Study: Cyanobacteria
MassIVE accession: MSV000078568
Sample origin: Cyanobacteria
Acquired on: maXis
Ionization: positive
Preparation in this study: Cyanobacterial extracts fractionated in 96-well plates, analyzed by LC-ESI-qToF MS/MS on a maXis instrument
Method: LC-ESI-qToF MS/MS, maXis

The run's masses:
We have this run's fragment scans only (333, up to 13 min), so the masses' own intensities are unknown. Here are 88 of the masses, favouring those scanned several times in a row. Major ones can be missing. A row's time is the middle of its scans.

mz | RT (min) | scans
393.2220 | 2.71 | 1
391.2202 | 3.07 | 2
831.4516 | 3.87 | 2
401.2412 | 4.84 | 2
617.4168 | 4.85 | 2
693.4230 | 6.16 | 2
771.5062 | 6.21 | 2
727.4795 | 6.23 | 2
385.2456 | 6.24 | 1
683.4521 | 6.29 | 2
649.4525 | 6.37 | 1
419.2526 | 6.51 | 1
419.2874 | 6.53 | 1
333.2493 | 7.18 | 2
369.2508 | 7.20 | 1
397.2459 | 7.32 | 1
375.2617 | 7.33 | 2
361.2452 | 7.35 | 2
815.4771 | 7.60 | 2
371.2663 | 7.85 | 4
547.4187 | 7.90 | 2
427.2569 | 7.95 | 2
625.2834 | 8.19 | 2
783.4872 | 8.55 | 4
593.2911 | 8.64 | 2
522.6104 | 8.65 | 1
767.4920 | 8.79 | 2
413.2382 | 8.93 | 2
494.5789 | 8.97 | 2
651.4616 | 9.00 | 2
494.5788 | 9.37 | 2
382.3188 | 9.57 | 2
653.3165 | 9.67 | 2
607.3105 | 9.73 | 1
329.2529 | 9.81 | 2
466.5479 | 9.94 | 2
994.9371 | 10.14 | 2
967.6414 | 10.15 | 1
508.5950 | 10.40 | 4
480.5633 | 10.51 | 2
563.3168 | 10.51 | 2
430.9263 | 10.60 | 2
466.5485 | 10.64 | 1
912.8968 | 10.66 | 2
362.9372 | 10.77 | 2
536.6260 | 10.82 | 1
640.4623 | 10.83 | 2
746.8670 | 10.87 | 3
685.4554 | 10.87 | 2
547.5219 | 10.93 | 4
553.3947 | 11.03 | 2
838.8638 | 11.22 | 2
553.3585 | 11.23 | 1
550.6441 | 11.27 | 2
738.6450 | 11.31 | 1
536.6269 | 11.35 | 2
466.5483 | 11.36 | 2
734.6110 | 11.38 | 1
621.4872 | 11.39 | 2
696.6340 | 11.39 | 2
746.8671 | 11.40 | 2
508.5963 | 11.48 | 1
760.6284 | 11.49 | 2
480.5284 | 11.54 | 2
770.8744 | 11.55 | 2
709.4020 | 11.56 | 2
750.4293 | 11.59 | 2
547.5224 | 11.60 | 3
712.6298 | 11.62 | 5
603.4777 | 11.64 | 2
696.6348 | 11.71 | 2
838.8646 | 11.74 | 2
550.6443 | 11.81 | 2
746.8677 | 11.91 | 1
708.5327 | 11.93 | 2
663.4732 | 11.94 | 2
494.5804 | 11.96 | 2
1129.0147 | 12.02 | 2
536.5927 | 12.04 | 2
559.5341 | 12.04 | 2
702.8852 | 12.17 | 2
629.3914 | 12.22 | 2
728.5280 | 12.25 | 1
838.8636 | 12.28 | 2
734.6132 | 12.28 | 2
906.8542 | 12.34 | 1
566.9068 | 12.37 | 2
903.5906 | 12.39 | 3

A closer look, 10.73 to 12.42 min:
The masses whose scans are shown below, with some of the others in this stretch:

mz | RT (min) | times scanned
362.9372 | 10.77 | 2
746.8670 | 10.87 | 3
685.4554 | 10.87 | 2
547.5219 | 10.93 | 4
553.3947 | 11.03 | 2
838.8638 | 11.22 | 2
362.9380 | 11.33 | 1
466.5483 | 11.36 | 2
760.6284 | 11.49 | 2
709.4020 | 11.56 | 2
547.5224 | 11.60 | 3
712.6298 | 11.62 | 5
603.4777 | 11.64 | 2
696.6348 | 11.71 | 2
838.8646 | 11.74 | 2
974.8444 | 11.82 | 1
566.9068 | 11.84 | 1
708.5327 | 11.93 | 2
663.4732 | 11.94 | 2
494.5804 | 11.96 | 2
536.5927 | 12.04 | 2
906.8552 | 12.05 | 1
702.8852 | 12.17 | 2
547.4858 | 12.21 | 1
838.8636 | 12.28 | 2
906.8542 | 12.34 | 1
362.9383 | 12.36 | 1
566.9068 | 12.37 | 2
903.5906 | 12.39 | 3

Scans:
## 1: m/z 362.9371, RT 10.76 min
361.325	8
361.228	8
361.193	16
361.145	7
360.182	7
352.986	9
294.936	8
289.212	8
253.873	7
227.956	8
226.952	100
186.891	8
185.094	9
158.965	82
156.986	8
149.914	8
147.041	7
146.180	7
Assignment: Reads as inorganic or metal-containing ion. Confidence 0.80.

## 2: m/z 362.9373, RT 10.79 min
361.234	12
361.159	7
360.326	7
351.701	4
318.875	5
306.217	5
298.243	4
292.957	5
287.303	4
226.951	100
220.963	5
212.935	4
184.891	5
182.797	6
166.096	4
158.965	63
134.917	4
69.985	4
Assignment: Reads as inorganic or metal-containing ion. Confidence 0.80.

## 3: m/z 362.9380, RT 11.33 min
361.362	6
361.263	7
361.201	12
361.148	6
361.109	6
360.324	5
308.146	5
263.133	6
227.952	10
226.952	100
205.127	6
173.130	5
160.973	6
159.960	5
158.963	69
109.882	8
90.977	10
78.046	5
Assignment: Reads as inorganic or metal-containing ion. Confidence 0.80.

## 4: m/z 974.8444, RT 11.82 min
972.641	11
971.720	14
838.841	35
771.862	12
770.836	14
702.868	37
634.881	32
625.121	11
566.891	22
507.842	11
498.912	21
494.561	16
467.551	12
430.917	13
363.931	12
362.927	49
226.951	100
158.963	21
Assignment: Best ion formula, uncertain: C58H113NNaO8+. This ion alone may not settle the call. Some main peaks are unassigned, so the spectrum may be mixed.

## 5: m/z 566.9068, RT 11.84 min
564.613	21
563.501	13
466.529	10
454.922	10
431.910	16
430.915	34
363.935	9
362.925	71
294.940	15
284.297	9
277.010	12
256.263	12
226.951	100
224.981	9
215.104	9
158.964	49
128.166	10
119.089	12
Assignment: Reads as inorganic or metal-containing ion. A better scan would help confirm this. Confidence 0.67.

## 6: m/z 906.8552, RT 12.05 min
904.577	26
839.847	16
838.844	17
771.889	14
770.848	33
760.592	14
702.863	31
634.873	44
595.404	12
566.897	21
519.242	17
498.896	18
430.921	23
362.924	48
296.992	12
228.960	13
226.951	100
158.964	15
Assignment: Best ion formula, uncertain: C57H112NO6+. A better scan would help confirm this. Some main peaks are unassigned, so the spectrum may be mixed.

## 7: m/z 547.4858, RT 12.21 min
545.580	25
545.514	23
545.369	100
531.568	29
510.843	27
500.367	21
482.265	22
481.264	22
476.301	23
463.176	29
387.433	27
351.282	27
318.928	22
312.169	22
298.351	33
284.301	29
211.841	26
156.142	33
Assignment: Best ion formula, uncertain: C32H68O4P+. Some main peaks are unassigned, so the spectrum may be mixed.

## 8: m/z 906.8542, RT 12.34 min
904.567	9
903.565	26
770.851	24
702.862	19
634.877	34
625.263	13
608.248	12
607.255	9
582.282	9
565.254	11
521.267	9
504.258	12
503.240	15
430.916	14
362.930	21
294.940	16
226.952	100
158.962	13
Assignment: Best ion formula, uncertain: C57H112NO6+. A better scan would help confirm this. Some main peaks are unassigned, so the spectrum may be mixed.

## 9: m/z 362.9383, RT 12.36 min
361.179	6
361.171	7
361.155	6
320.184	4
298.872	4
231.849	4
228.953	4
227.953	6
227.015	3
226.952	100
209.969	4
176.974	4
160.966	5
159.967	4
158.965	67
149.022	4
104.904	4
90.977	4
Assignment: Reads as inorganic or metal-containing ion. Confidence 0.80.

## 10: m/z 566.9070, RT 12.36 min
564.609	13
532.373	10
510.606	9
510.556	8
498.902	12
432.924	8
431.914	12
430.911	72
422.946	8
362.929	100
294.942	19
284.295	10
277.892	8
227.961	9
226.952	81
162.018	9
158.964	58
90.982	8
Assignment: Reads as inorganic or metal-containing ion. A better scan would help confirm this. Confidence 0.78.

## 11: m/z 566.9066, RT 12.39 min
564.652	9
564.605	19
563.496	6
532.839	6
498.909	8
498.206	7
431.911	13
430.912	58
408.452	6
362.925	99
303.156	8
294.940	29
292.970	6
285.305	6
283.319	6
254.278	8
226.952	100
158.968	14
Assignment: Reads as inorganic or metal-containing ion. Confidence 0.80.

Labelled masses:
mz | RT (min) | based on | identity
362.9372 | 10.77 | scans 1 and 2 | probably an inorganic or metal-containing ion
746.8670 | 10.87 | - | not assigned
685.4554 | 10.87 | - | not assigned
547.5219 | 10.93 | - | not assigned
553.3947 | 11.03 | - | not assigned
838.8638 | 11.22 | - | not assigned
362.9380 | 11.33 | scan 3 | probably an inorganic or metal-containing ion
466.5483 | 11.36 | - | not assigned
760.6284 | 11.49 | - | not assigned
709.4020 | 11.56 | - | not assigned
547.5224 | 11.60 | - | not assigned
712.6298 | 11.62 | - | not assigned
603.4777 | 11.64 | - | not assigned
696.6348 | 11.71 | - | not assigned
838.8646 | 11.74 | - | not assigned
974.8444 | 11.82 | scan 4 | tentatively C58H113NNaO8+ (the spectrum may be mixed)
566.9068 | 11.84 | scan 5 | probably an inorganic or metal-containing ion
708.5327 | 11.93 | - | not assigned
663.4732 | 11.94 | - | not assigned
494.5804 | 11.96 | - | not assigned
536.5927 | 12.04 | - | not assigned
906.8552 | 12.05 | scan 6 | tentatively C57H112NO6+ (the spectrum may be mixed)
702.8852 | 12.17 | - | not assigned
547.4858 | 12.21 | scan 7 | tentatively C32H68O4P+ (the spectrum may be mixed)
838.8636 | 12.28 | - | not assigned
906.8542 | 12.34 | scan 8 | tentatively C57H112NO6+ (the spectrum may be mixed)
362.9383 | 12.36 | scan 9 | probably an inorganic or metal-containing ion
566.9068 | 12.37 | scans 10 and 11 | probably an inorganic or metal-containing ion
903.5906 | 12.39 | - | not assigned